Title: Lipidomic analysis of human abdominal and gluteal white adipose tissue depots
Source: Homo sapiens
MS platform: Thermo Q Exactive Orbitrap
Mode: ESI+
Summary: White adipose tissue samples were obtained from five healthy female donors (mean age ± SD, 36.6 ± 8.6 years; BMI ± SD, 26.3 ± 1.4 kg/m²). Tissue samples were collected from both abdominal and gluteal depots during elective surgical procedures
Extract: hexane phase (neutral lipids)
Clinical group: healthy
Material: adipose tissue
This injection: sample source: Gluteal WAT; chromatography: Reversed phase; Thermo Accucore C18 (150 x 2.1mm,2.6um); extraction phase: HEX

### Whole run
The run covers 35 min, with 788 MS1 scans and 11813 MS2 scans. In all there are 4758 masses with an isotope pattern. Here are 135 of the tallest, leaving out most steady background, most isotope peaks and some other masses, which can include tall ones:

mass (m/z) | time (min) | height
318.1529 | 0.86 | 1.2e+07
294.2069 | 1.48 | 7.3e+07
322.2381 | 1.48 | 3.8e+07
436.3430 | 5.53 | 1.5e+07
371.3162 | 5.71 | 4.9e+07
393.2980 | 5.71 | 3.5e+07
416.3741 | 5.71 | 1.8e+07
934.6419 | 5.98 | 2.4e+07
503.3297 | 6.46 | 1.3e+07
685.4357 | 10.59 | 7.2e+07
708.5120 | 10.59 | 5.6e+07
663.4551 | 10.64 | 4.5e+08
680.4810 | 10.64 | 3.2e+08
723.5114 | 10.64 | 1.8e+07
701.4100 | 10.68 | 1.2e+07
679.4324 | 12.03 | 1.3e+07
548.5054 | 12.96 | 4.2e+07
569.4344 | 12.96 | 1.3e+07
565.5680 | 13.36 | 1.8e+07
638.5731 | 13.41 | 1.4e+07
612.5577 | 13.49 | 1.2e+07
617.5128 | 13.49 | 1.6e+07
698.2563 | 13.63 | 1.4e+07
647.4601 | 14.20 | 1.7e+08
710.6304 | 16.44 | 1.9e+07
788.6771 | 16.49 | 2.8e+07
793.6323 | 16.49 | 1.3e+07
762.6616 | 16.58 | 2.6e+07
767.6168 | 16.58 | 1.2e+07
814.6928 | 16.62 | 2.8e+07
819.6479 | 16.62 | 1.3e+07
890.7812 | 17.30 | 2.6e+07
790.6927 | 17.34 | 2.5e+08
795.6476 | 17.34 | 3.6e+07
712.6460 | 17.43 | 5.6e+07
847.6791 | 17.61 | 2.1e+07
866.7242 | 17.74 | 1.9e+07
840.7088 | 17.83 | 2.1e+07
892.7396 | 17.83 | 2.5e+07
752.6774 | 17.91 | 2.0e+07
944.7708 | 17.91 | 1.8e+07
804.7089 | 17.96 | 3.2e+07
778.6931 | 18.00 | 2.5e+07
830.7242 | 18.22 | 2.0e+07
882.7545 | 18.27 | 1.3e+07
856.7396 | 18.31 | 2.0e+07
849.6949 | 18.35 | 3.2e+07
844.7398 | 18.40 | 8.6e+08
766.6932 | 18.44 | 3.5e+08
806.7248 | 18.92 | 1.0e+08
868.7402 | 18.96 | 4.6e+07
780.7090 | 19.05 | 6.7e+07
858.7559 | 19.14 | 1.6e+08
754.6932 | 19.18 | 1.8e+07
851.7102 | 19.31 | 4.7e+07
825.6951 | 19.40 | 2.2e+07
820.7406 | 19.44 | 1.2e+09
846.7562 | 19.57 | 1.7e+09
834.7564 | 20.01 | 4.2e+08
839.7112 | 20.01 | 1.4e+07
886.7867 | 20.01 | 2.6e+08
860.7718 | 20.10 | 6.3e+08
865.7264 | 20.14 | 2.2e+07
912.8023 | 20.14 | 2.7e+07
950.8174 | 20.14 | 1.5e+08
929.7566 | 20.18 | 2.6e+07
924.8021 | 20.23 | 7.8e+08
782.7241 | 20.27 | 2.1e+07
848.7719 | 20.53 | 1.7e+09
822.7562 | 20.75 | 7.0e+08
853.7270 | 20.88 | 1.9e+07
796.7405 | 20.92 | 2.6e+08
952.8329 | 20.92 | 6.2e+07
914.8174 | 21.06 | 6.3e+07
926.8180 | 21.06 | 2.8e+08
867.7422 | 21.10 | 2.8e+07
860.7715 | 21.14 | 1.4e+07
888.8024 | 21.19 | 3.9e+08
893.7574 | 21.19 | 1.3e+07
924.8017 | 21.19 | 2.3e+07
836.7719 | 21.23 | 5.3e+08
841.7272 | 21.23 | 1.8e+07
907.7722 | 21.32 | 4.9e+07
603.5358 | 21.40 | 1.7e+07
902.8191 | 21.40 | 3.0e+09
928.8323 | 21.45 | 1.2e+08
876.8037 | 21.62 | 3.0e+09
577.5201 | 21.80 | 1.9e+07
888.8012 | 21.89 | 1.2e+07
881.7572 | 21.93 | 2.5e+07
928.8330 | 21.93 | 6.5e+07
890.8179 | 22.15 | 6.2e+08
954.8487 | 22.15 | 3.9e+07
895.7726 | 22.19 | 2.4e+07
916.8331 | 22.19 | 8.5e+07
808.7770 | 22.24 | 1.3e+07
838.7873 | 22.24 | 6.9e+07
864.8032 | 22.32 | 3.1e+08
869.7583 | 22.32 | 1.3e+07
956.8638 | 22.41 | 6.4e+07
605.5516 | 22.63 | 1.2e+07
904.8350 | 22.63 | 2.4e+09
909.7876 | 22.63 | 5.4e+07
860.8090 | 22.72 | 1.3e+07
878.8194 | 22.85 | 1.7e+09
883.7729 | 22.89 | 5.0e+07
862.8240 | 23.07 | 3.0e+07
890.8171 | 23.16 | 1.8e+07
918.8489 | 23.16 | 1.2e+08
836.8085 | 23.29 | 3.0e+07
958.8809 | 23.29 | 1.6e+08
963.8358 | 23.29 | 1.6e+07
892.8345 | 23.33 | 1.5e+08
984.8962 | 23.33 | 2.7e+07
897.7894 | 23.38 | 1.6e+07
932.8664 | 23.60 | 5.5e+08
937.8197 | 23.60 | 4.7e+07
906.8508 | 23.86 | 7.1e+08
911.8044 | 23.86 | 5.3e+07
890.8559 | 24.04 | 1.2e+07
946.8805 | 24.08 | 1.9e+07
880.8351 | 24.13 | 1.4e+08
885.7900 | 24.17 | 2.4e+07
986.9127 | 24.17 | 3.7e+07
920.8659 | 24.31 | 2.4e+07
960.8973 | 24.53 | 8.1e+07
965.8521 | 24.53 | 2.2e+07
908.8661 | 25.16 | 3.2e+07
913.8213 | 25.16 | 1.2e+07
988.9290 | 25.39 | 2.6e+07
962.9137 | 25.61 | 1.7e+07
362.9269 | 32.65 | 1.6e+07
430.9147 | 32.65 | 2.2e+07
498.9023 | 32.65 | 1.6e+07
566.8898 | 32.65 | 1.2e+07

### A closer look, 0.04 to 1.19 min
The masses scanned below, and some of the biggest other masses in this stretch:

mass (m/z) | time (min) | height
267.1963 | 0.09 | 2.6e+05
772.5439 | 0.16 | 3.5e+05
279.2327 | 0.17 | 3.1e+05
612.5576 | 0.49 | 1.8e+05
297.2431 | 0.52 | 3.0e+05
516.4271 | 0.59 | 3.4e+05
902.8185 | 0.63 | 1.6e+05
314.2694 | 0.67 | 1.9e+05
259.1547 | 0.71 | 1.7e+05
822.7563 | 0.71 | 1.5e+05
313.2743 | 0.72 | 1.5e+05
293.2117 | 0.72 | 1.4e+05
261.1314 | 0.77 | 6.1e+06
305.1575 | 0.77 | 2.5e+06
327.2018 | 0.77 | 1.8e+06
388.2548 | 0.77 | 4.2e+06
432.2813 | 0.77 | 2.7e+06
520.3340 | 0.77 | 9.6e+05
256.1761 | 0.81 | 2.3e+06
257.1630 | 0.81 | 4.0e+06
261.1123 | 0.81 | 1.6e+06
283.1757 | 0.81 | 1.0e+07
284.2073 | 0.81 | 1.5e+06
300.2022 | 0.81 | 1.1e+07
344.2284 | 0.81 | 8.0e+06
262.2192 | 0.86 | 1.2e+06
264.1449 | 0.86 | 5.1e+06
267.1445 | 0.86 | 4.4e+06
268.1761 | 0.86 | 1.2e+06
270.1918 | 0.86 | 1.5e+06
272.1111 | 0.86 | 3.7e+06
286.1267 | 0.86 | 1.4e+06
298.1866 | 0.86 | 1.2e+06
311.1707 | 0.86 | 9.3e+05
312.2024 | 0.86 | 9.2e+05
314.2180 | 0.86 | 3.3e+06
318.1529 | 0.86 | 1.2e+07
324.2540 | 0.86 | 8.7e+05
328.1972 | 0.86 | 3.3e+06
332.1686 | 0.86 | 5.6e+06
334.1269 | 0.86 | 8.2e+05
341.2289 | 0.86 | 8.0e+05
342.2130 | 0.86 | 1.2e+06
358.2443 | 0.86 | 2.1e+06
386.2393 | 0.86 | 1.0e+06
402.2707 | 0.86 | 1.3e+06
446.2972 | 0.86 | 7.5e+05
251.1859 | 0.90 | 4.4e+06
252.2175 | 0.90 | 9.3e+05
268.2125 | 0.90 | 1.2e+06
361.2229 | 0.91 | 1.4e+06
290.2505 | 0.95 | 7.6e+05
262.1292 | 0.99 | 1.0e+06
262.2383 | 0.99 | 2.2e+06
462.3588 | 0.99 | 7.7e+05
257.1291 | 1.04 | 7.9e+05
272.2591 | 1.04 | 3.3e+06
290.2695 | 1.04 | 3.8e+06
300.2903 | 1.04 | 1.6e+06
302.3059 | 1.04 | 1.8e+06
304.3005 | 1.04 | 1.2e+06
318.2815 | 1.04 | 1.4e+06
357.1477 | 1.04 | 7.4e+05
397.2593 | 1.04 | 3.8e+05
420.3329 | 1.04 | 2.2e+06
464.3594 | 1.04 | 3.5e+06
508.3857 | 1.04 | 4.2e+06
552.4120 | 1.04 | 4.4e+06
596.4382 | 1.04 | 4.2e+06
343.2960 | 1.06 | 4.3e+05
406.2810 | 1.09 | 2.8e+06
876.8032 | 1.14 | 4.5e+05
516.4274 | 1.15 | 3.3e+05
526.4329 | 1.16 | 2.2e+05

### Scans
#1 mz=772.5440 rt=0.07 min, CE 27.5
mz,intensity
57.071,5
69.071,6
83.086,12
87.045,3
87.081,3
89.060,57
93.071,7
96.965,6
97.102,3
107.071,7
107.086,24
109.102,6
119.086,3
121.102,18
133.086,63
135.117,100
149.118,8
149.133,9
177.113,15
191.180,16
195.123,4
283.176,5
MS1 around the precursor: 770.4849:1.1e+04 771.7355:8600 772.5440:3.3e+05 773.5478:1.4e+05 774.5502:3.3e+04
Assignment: Tentative composition C38H78NO14+. The call may need more than this one scan. (p = 0.80).
Fragment ions:
  57.071 C4H9+
  69.071 C5H9+
  83.086 C6H11+
  89.060 C4H9O2+
  93.071 C7H9+
  107.071 C4H11O3+
  107.086 C8H11+
  109.102 C8H13+
  133.086 C6H13O3+
  177.113 C8H17O4+
  191.180 C14H23+
  195.123 C8H19O5+
  283.176 C12H27O7+

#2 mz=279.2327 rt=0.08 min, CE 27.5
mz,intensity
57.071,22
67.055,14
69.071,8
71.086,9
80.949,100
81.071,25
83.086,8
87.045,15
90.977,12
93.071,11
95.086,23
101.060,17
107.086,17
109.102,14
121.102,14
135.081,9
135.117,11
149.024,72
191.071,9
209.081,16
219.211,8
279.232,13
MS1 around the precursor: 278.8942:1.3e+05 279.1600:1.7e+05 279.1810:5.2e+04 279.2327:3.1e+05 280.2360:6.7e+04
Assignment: Tentative composition C18H31O2+. The spectrum may be mixed.

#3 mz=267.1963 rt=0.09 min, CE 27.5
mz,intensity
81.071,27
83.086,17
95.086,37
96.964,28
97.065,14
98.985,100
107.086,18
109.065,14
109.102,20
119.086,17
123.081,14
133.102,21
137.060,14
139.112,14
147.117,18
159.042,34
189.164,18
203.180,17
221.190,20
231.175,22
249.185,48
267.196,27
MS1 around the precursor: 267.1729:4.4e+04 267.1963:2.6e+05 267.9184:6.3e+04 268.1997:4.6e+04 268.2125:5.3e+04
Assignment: The ion is C16H27O3+. (p = 0.96).
Fragment ions:
  81.071 C6H9+ (C10H18O3 lost)
  83.086 C6H11+ (C10H16O3 lost)
  95.086 C7H11+ (C9H16O3 lost)
  97.065 C6H9O+ (C10H18O2 lost)
  107.086 C8H11+ (C8H16O3 lost)
  109.065 C7H9O+ (C9H18O2 lost)
  109.102 C8H13+ (C8H14O3 lost)
  119.086 C9H11+ (C7H16O3 lost)
  123.081 C8H11O+ (C8H16O2 lost)
  133.102 C10H13+ (C6H14O3 lost)
  137.060 C8H9O2+ (C8H18O lost)
  139.112 C9H15O+ (C7H12O2 lost)
  147.117 C11H15+ (C5H12O3 lost)
  189.164 C14H21+ (C2H6O3 lost)
  203.180 C15H23+ (CH2O2 + H2O lost)
  231.175 C16H23O+ (2 H2O lost)
  249.185 C16H25O2+ (H2O lost)
  267.196 precursor

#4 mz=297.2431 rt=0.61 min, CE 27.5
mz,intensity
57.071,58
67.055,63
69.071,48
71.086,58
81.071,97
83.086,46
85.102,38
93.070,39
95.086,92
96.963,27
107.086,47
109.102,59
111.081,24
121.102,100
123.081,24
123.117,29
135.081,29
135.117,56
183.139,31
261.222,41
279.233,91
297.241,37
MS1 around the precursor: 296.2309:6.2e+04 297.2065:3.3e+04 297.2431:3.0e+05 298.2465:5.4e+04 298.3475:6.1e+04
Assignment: The ion is C18H33O3+. (p = 1.00).
Fragment ions:
  57.071 C4H9+
  67.055 C5H7+
  69.071 C5H9+
  71.086 C5H11+
  81.071 C6H9+
  83.086 C6H11+
  85.102 C6H13+
  93.070 C7H9+
  95.086 C7H11+
  107.086 C8H11+ (C10H22O3 lost)
  109.102 C8H13+ (C10H20O3 lost)
  111.081 C7H11O+ (C11H22O2 lost)
  123.081 C8H11O+ (C10H22O2 lost)
  135.081 C9H11O+
  183.139 C11H19O2+ (C7H14O lost)
  261.222 C18H29O+ (2 H2O lost)
  279.233 C18H31O2+ (H2O lost)
  297.241 precursor

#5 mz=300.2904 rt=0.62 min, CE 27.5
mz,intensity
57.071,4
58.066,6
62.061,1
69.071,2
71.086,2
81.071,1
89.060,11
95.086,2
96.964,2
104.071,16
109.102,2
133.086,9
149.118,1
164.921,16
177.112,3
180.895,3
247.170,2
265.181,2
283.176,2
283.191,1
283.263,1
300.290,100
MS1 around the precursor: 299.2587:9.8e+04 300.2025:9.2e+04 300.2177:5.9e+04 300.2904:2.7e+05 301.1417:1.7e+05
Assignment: The ion is C18H38NO2+. (p = 0.99).
Fragment ions:
  57.071 C4H9+
  58.066 C3H8N+
  62.061 C2H8NO+
  69.071 C5H9+
  71.086 C5H11+
  81.071 C6H9+
  95.086 C7H11+
  104.071 C4H10NO2+ (C14H28 lost)
  109.102 C8H13+
  300.290 precursor

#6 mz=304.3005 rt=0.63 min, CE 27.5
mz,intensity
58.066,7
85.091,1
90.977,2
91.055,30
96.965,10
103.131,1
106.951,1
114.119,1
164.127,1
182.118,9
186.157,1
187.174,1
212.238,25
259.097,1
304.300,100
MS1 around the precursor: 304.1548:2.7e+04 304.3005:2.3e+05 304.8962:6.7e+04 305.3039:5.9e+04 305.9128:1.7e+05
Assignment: Benzododecinium, CCCCCCCCCCCC[N+](C)(C)Cc1ccccc1 or a close isomer (C21H38N, [M]+). (p = 0.96).
Fragment ions:
  58.066 C3H8N+
  91.055 C7H7+
  212.238 C14H30N+ (C7H8 lost)
  304.300 precursor

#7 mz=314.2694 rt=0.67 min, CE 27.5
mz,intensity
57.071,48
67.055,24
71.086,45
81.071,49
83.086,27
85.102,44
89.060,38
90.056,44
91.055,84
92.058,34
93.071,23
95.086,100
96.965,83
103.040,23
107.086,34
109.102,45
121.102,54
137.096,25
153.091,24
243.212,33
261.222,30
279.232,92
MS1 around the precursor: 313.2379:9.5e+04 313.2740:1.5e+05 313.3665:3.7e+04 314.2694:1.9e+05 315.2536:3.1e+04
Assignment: The ion is C18H36NO3+. (p = 1.00).
Fragment ions:
  57.071 C4H9+
  67.055 C5H7+
  71.086 C5H11+
  81.071 C6H9+
  83.086 C6H11+
  85.102 C6H13+
  91.055 C7H7+
  93.071 C7H9+
  95.086 C7H11+
  103.040 C4H7O3+
  107.086 C8H11+
  109.102 C8H13+
  137.096 C9H13O+
  153.091 C9H13O2+
  243.212 C18H27+
  261.222 C18H29O+ (2 H2O + NH3 lost)
  279.232 C18H31O2+ (H2O + NH3 lost)

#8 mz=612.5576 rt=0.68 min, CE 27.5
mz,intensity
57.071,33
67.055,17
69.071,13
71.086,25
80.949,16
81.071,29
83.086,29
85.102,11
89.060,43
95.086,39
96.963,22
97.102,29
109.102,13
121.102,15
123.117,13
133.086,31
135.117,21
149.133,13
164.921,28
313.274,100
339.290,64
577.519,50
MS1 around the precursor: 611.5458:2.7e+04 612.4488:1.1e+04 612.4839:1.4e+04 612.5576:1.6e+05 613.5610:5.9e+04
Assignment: Level 3: DG 16:0_18:1 | C37H70O5 | [M+NH4]+.
Fragment ions:
  57.071 C4H9+
  67.055 C5H7+
  69.071 C5H9+
  71.086 C5H11+
  81.071 C6H9+
  83.086 C6H11+
  85.102 C6H13+
  95.086 C7H11+
  97.102 C7H13+
  109.102 C8H13+
  339.290 C21H39O3+

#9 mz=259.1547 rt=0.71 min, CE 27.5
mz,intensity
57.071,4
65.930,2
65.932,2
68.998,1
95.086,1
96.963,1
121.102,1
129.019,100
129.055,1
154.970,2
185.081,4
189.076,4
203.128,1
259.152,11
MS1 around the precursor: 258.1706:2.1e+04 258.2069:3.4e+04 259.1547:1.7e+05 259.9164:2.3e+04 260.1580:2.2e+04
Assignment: Likely formula C13H22O5 ([M+H]+, ion C13H23O5+). (p = 0.96).
Fragment ions:
  57.071 C4H9+
  129.019 C5H5O4+ (C8H18O lost)
  189.076 C8H13O5+ (C5H10 lost)
  259.152 precursor
Structure candidates for C13H22O5 [M+H]+, most likely first:
  bis(2-methylpropyl) 3-oxopentanedioate, CC(C)COC(=O)CC(=O)CC(=O)OCC(C)C, p=0.07
  dibutyl 3-oxopentanedioate, CCCCOC(=O)CC(=O)CC(=O)OCCCC, p=0.07
  dibutyl 2-acetylpropanedioate, CCCCOC(=O)C(C(C)=O)C(=O)OCCCC, p=0.06
  bis(2-methylpropyl) 2-acetylpropanedioate, CC(=O)C(C(=O)OCC(C)C)C(=O)OCC(C)C, p=0.05
  not listed, p=0.75

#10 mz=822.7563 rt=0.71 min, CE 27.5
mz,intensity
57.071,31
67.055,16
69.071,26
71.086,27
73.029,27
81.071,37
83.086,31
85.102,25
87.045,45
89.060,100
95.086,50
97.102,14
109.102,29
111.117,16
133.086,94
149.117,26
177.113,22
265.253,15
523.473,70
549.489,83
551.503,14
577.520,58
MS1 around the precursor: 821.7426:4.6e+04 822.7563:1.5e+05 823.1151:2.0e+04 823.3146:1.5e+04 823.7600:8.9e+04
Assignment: Level 3: TG 48:1 | C51H96O6 | [M+NH4]+.
Fragment ions:
  57.071 C4H9+
  67.055 C5H7+
  69.071 C5H9+
  71.086 C5H11+
  73.029 C3H5O2+
  81.071 C6H9+
  83.086 C6H11+
  85.102 C6H13+
  87.045 C4H7O2+
  95.086 C7H11+
  97.102 C7H13+
  109.102 C8H13+
  111.117 C8H15+
  265.253 C18H33O+
  523.473 C33H63O4+
  549.489 C35H65O4+
  577.520 C37H69O4+

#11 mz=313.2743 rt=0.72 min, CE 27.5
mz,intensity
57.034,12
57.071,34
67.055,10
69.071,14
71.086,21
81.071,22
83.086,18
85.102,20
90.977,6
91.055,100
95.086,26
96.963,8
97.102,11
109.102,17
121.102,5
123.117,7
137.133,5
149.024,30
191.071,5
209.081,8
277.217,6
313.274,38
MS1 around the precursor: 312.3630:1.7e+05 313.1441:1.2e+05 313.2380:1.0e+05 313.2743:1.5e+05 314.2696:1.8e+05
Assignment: The ion is C19H37O3+. Possibly formed in the source. (p = 1.00).
Fragment ions:
  57.034 C3H5O+
  57.071 C4H9+
  67.055 C5H7+
  69.071 C5H9+
  71.086 C5H11+
  81.071 C6H9+
  83.086 C6H11+
  85.102 C6H13+
  91.055 C7H7+
  95.086 C7H11+
  97.102 C7H13+
  109.102 C8H13+
  137.133 C10H17+ (C9H20O3 lost)
  313.274 precursor

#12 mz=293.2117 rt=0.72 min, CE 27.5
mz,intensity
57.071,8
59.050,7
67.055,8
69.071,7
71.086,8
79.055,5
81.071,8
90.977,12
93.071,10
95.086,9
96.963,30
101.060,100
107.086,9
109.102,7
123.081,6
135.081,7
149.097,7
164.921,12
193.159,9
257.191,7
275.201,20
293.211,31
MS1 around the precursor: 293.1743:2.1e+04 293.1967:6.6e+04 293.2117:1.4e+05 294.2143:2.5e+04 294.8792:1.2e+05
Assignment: The ion is C18H29O3+. (p = 1.00).
Fragment ions:
  57.071 C4H9+
  59.050 C3H7O+
  67.055 C5H7+
  69.071 C5H9+
  71.086 C5H11+
  79.055 C6H7+
  81.071 C6H9+
  93.071 C7H9+
  95.086 C7H11+ (C11H18O3 lost)
  101.060 C5H9O2+ (C13H20O lost)
  107.086 C8H11+ (C10H18O3 lost)
  109.102 C8H13+ (C10H16O3 lost)
  123.081 C8H11O+ (C10H18O2 lost)
  135.081 C9H11O+ (C9H18O2 lost)
  149.097 C10H13O+ (C8H16O2 lost)
  193.159 C13H21O+ (C5H8O2 lost)
  257.191 C18H25O+ (2 H2O lost)
  275.201 C18H27O2+ (H2O lost)
  293.211 precursor

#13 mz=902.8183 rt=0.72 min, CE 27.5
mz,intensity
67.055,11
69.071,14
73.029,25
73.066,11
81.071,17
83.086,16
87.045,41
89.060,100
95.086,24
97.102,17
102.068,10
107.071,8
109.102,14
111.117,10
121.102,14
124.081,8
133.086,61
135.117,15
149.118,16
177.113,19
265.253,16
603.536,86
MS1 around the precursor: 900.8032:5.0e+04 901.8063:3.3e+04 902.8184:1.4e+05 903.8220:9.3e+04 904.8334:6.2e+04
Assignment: triacylglycerol; TG 54:3; C57H104O6; [M+NH4]+.
Fragment ions:
  67.055 C5H7+
  69.071 C5H9+
  73.029 C3H5O2+
  73.066 C4H9O+
  81.071 C6H9+
  83.086 C6H11+
  87.045 C4H7O2+
  95.086 C7H11+
  97.102 C7H13+
  107.071 C4H11O3+
  109.102 C8H13+
  111.117 C8H15+
  265.253 C18H33O+
  603.536 C39H71O4+

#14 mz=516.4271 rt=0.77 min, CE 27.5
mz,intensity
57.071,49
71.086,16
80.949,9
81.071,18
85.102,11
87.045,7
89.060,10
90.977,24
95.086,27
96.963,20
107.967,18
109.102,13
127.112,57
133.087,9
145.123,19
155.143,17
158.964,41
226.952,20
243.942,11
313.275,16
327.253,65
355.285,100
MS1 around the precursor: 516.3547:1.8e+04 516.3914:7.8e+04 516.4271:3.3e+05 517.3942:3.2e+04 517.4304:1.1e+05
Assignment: Likely formula C29H54O6 ([M+NH4]+, ion C29H58NO6+). (p = 0.95).
Fragment ions:
  57.071 C4H9+
  71.086 C5H11+
  81.071 C6H9+
  85.102 C6H13+
  87.045 C4H7O2+
  95.086 C7H11+
  109.102 C8H13+
  127.112 C8H15O+
  145.123 C8H17O2+
  155.143 C10H19O+
  313.275 C19H37O3+
  355.285 C21H39O4+ (C8H19NO2 lost)

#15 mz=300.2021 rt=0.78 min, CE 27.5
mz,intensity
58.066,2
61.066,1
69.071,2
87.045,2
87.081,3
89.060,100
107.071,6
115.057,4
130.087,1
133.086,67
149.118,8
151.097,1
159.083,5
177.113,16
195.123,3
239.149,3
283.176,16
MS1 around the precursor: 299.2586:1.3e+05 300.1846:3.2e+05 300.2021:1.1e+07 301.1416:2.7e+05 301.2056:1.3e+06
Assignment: [M+NH4]+ of C12H26O7: Hexaethylene glycol, OCCOCCOCCOCCOCCOCCO. (p = 0.93).
Fragment ions:
  89.060 C4H9O2+ (*CCOCCO)
  107.071 C4H11O3+ (*OCCOCCO)
  133.086 C6H13O3+ (*CCOCCOCCO)
  283.176 C12H27O7+ (NH3 lost)
Structure candidates for C12H26O7 [M+NH4]+, most likely first:
  Hexaethylene glycol, OCCOCCOCCOCCOCCOCCO, p=0.93
  not listed, p=0.07

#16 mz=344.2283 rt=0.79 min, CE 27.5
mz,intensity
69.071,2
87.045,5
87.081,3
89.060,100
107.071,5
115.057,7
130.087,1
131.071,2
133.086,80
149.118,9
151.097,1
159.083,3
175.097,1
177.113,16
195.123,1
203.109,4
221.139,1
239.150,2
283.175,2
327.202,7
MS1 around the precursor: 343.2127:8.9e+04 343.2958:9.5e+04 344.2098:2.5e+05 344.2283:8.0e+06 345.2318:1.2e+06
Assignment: [M+NH4]+ of C14H30O8: heptaethylene glycol, OCCOCCOCCOCCOCCOCCOCCO. (p = 0.94).
Fragment ions:
  87.045 C4H7O2+
  89.060 C4H9O2+ (*CCOCCO)
  107.071 C4H11O3+ (*OCCOCCO)
  133.086 C6H13O3+ (*CCOCCOCCO)
  177.113 C8H17O4+ (*CCOCCOCCOCCO)
  327.202 C14H31O8+ (NH3 lost)
Structure candidates for C14H30O8 [M+NH4]+, most likely first:
  heptaethylene glycol, OCCOCCOCCOCCOCCOCCOCCO, p=0.94
  not listed, p=0.06

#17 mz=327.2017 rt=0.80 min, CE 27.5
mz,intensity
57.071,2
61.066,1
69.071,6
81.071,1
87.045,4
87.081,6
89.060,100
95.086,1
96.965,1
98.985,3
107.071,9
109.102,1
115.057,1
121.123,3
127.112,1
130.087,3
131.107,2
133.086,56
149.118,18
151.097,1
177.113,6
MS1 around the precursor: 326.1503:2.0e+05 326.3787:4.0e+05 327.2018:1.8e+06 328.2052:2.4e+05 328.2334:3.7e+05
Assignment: [M+H]+ of C14H30O8: heptaethylene glycol, OCCOCCOCCOCCOCCOCCOCCO. (p = 0.94).
Fragment ions:
  69.071 C5H9+
  87.045 C4H7O2+
  87.081 C5H11O+
  89.060 C4H9O2+ (*CCOCCO)
  107.071 C4H11O3+ (*OCCOCCO)
  133.086 C6H13O3+ (*CCOCCOCCO)
  177.113 C8H17O4+ (*CCOCCOCCOCCO)
Structure candidates for C14H30O8 [M+H]+, most likely first:
  heptaethylene glycol, OCCOCCOCCOCCOCCOCCOCCO, p=0.94
  not listed, p=0.06

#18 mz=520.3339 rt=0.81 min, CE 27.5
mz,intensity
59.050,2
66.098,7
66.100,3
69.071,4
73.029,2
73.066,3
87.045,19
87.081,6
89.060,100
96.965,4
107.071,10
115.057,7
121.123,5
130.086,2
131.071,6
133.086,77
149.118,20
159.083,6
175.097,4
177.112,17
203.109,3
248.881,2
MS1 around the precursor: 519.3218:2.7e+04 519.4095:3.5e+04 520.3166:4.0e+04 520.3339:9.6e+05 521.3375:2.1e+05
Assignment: Formula C22H46O12, ion [M+NH4]+. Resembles undecaethylene glycol (OCCOCCOCCOCCOCCOCCOCCOCCOCCOCCOCCO) but not peak for peak; possibly an isomer.
Fragment ions:
  73.066 C4H9O+
  87.045 C4H7O2+
  89.060 C4H9O2+
  131.071 C6H11O3+
  133.086 C6H13O3+
  175.097 C8H15O4+
  177.112 C8H17O4+

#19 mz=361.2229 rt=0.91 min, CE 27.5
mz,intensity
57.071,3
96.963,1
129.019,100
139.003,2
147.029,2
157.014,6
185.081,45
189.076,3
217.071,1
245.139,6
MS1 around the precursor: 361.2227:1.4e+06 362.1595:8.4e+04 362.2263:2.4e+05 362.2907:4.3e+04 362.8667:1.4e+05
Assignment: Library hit: Tributyl citrate; C18H32O7; [M+H]+; CCCCOC(=O)CC(O)(CC(=O)OCCCC)C(=O)OCCCC.
Fragment ions:
  57.071 C4H9+ (*CCCC)
  129.019 C5H5O4+
  157.014 C6H5O5+
  185.081 C9H13O4+ (C9H20O3 lost)

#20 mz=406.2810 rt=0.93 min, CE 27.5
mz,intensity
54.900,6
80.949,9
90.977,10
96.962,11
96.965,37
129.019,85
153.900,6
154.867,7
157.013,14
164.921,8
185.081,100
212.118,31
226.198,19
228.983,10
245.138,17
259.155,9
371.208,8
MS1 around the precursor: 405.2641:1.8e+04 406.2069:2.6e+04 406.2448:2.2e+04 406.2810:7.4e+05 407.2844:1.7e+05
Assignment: Likely formula C20H36O7 ([M+NH4]+, ion C20H40NO7+). (p = 0.90). Likely class: Carboxylic acids and derivatives.
Fragment ions:
  129.019 C5H5O4+
  157.013 C6H5O5+
  185.081 C9H13O4+
  259.155 C13H23O5+ (C7H17NO2 lost)
Structure candidates for C20H36O7 [M+NH4]+, most likely first:
  CCCCCCOC(=O)C(O)(CC(=O)OCCCC)CC(=O)OCCCC, p=0.20
  CCCCCCOC(=O)CC(O)(CC(=O)OCCCC)C(=O)OCCCC (in silico), p=0.12
  not listed, p=0.68

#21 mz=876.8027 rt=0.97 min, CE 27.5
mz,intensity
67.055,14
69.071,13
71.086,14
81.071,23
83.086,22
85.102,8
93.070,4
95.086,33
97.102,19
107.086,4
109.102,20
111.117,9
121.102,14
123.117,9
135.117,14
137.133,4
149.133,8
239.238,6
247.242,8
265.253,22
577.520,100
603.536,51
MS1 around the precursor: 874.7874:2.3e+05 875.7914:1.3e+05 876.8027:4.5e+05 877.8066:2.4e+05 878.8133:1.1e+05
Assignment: Level 3: TG 52:2 | C55H102O6 | [M+NH4]+.
Fragment ions:
  67.055 C5H7+
  69.071 C5H9+
  71.086 C5H11+
  81.071 C6H9+
  83.086 C6H11+
  85.102 C6H13+
  95.086 C7H11+
  97.102 C7H13+
  107.086 C8H11+
  109.102 C8H13+
  111.117 C8H15+
  137.133 C10H17+
  239.238 C16H31O+
  247.242 C18H31+
  265.253 C18H33O+
  577.520 C37H69O4+
  603.536 C39H71O4+

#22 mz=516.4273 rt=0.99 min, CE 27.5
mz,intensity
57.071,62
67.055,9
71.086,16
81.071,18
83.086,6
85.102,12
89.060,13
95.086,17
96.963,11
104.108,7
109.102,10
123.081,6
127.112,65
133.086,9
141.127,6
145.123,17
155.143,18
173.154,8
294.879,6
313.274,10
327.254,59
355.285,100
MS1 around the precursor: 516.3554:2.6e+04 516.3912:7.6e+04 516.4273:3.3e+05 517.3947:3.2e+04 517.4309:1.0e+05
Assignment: Likely formula C29H54O6 ([M+NH4]+, ion C29H58NO6+). (p = 0.96).
Fragment ions:
  57.071 C4H9+
  67.055 C5H7+
  71.086 C5H11+
  81.071 C6H9+
  83.086 C6H11+
  85.102 C6H13+
  95.086 C7H11+
  109.102 C8H13+
  123.081 C8H11O+
  127.112 C8H15O+
  141.127 C9H17O+
  145.123 C8H17O2+
  155.143 C10H19O+
  173.154 C10H21O2+
  313.274 C19H37O3+
  327.254 C19H35O4+ (C10H23NO2 lost)
  355.285 C21H39O4+ (C8H19NO2 lost)

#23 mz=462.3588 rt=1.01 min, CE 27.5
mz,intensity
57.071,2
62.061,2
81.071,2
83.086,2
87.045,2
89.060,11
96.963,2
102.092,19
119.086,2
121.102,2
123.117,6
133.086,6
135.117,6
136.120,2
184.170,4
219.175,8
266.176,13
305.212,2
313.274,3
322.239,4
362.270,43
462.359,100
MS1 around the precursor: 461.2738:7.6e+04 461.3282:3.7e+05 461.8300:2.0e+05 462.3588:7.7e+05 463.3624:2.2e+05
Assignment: Likely formula C28H47NO4 ([M+H]+, ion C28H48NO4+). (p = 0.91).
Fragment ions:
  57.071 C4H9+
  83.086 C6H11+
  102.092 C5H12NO+
  119.086 C9H11+
  184.170 C11H22NO+
  219.175 C15H23O+
  266.176 C15H24NO3+ (C13H24O lost)
  322.239 C19H32NO3+ (C9H16O lost)
  362.270 C22H36NO3+ (C6H12O lost)
  462.359 precursor
Structure candidates for C28H47NO4 [M+H]+, most likely first:
  CC(C)(C)c1cc(CCC(=O)OCCN2C(C)(C)CC(O)CC2(C)C)cc(C(C)(C)C)c1O (in silico), p=0.18
  CC(C)(C)c1cc(CCC(=O)OC2CC(C)(C)N(CCO)C(C)(C)C2)cc(C(C)(C)C)c1O, p=0.06
  CCCCc1cc(CCC(=O)OCCN2C(C)(C)CC(O)CC2(C)C)cc(CCCC)c1O, p=0.05
  not listed, p=0.71

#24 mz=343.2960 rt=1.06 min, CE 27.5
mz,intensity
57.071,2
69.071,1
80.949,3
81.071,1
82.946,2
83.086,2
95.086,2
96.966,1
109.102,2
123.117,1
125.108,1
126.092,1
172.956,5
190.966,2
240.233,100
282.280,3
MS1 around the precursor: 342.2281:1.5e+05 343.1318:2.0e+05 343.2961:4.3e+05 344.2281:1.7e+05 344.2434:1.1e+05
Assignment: The ion is C19H39N2O3+. (p = 1.00).
Fragment ions:
  240.233 C15H30NO+ (C4H9NO2 lost)

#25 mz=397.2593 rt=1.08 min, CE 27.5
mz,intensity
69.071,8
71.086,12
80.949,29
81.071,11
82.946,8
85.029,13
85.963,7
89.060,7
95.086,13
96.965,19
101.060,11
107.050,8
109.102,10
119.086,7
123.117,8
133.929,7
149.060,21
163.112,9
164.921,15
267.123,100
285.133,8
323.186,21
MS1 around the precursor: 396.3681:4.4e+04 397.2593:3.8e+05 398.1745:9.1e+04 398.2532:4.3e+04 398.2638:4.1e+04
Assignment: Tentative composition C22H37O6+. (p = 0.54).
Fragment ions:
  69.071 C5H9+
  71.086 C5H11+
  81.071 C6H9+
  85.029 C4H5O2+
  95.086 C7H11+
  101.060 C5H9O2+
  107.050 C7H7O+
  109.102 C8H13+
  119.086 C9H11+
  149.060 C9H9O2+
  163.112 C11H15O+
  267.123 C14H19O5+ (C8H18O lost)
  323.186 C18H27O5+ (C4H10O lost)

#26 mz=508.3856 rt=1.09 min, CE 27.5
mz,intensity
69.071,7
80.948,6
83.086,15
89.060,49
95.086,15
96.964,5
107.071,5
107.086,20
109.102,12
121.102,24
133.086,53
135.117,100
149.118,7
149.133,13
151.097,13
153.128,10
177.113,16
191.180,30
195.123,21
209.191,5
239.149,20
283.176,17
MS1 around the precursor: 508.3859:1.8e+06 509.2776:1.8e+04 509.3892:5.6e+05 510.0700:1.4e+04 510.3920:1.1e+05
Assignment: Likely formula C26H50O8 ([M+NH4]+, ion C26H54NO8+). (p = 0.78).
Fragment ions:
  69.071 C5H9+
  83.086 C6H11+
  89.060 C4H9O2+
  95.086 C7H11+
  107.071 C4H11O3+
  107.086 C8H11+
  109.102 C8H13+
  133.086 C6H13O3+
  151.097 C6H15O4+
  153.128 C10H17O+
  177.113 C8H17O4+
  191.180 C14H23+
  195.123 C8H19O5+
  209.191 C14H25O+
  239.149 C10H23O6+
  283.176 C12H27O7+

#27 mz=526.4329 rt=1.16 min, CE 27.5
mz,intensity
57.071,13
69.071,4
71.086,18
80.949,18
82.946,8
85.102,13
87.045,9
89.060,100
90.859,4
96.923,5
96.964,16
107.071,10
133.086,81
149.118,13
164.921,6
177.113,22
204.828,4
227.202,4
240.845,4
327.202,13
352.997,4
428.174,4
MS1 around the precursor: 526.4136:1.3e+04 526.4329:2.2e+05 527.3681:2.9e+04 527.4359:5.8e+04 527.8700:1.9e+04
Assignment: Likely formula C27H56O8 ([M+NH4]+, ion C27H60NO8+). (p = 0.93).
Fragment ions:
  57.071 C4H9+
  69.071 C5H9+
  71.086 C5H11+
  85.102 C6H13+
  87.045 C4H7O2+
  107.071 C4H11O3+
  227.202 C14H27O2+
  327.202 C14H31O8+ (C13H29N lost)
Structure candidates for C27H56O8 [M+NH4]+, most likely first:
  CCCCCCCCCCCCCOCCOCCOCCOCCOCCOCCOCCO, p=0.30
  CC(C)CCCCCCCCCCOCCOCCOCCOCCOCCOCCOCCO, p=0.07
  not listed, p=0.63

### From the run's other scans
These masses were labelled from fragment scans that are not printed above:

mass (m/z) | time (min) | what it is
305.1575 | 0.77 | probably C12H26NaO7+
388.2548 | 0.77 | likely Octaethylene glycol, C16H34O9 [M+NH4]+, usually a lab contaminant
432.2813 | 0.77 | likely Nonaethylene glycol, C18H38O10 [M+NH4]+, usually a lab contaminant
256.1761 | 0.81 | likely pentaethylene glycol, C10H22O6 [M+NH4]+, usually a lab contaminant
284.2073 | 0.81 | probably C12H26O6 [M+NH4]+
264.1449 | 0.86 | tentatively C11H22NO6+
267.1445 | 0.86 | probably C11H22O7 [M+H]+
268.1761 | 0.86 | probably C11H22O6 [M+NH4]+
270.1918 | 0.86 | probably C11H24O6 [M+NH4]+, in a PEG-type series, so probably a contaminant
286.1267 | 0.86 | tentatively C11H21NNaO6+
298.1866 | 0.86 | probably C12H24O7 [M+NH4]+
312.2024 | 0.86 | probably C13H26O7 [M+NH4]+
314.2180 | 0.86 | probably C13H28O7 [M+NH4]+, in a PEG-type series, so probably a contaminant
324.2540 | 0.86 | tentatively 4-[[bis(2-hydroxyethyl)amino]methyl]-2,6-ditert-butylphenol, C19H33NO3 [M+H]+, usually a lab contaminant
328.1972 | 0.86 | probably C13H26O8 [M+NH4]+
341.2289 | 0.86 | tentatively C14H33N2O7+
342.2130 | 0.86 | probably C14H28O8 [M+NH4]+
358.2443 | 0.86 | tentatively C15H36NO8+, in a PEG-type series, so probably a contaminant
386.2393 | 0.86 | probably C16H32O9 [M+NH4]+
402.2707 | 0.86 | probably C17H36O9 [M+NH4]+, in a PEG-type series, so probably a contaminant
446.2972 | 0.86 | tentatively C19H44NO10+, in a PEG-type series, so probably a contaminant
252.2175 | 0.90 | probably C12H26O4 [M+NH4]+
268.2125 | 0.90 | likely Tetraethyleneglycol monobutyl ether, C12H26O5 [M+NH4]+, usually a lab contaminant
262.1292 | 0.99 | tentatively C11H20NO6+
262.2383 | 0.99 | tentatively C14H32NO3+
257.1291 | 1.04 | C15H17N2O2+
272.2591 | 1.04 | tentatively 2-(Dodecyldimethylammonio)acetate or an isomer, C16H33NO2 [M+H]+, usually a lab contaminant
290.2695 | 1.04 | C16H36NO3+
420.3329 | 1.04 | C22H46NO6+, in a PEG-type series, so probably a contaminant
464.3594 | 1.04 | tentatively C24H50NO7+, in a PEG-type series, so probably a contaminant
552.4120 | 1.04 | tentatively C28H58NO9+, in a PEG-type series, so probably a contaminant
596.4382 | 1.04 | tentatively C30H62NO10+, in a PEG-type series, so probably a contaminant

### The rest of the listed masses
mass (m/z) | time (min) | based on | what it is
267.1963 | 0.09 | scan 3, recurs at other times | C16H27O3+ (perhaps background, or a peak's tail)
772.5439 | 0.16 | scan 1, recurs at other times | tentatively C38H78NO14+ (perhaps background, or a peak's tail)
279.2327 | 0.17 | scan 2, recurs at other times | tentatively C18H31O2+ (the spectrum may be mixed) (perhaps background, or a peak's tail)
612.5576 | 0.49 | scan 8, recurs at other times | DG 16:0_18:1, C37H70O5 [M+NH4]+ (perhaps background, or a peak's tail)
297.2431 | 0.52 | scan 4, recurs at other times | C18H33O3+ (perhaps background, or a peak's tail)
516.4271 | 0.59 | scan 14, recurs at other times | probably C29H54O6 [M+NH4]+ (perhaps background, or a peak's tail)
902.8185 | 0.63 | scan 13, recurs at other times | TG 54:3, C57H104O6 [M+NH4]+ (perhaps background, or a peak's tail)
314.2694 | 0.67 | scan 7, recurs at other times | C18H36NO3+ (perhaps background, or a peak's tail)
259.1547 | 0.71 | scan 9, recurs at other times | probably C13H22O5 [M+H]+ (perhaps background, or a peak's tail)
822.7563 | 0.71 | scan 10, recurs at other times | TG 48:1, C51H96O6 [M+NH4]+ (perhaps background, or a peak's tail)
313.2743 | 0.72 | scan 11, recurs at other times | C19H37O3+ (perhaps background, or a peak's tail)
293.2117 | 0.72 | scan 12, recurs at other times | C18H29O3+ (perhaps background, or a peak's tail)
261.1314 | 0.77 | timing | probably [M+Na]+ of the molecule that gives 256.1761 (likely pentaethylene glycol), usually a lab contaminant
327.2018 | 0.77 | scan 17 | heptaethylene glycol, C14H30O8 [M+H]+, usually a lab contaminant
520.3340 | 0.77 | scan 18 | tentatively undecaethylene glycol or an isomer, C22H46O12 [M+NH4]+, usually a lab contaminant
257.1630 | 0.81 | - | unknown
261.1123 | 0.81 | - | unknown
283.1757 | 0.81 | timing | probably [M+H]+ of the molecule that gives 300.2022 (Hexaethylene glycol), usually a lab contaminant
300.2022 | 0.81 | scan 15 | Hexaethylene glycol, C12H26O7 [M+NH4]+, usually a lab contaminant
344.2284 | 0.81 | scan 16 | heptaethylene glycol, C14H30O8 [M+NH4]+, usually a lab contaminant
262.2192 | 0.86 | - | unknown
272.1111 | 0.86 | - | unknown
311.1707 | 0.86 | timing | probably [M+H]+ of the molecule that gives 328.1972 (C13H26O8)
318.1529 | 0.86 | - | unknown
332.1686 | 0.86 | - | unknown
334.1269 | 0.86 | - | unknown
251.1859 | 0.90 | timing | probably [M+H]+ of the molecule that gives 268.2125 (likely Tetraethyleneglycol monobutyl ether), usually a lab contaminant
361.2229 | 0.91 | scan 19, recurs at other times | putatively Tributyl citrate, C18H32O7 [M+H]+, usually a lab contaminant (perhaps background, or a peak's tail)
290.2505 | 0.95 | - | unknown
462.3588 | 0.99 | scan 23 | probably C28H47NO4 [M+H]+
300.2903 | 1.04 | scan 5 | C18H38NO2+
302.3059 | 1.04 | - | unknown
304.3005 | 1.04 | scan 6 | Benzododecinium or an isomer, C21H38N [M]+, usually a lab contaminant
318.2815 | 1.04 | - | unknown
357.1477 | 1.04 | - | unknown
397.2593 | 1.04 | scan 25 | tentatively C22H37O6+
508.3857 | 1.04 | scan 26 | probably C26H50O8 [M+NH4]+, in a PEG-type series, so probably a contaminant
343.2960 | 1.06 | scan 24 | C19H39N2O3+
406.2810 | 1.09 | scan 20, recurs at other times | probably C20H36O7 [M+NH4]+ (perhaps background, or a peak's tail)
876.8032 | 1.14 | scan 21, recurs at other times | TG 52:2, C55H102O6 [M+NH4]+ (perhaps background, or a peak's tail)
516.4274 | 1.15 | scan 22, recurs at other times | probably C29H54O6 [M+NH4]+ (perhaps background, or a peak's tail)
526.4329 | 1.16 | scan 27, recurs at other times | probably C27H56O8 [M+NH4]+ (perhaps background, or a peak's tail)

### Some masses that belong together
- At 0.81 min, 2 masses probably come from one molecule, Hexaethylene glycol (C12H26O7), usually a lab contaminant: 300.2022 [M+NH4]+ and 283.1757 [M+H]+.
- At 0.81 min, 2 masses probably come from one molecule, likely pentaethylene glycol (C10H22O6), usually a lab contaminant: 256.1761 [M+NH4]+ and 261.1314 [M+Na]+.
- At 0.86 min, 2 masses probably come from one molecule, C13H26O8: 328.1972 [M+NH4]+ and 311.1707 [M+H]+.
- At 0.90 min, 2 masses probably come from one molecule, likely Tetraethyleneglycol monobutyl ether (C12H26O5), usually a lab contaminant: 268.2125 [M+NH4]+ and 251.1859 [M+H]+.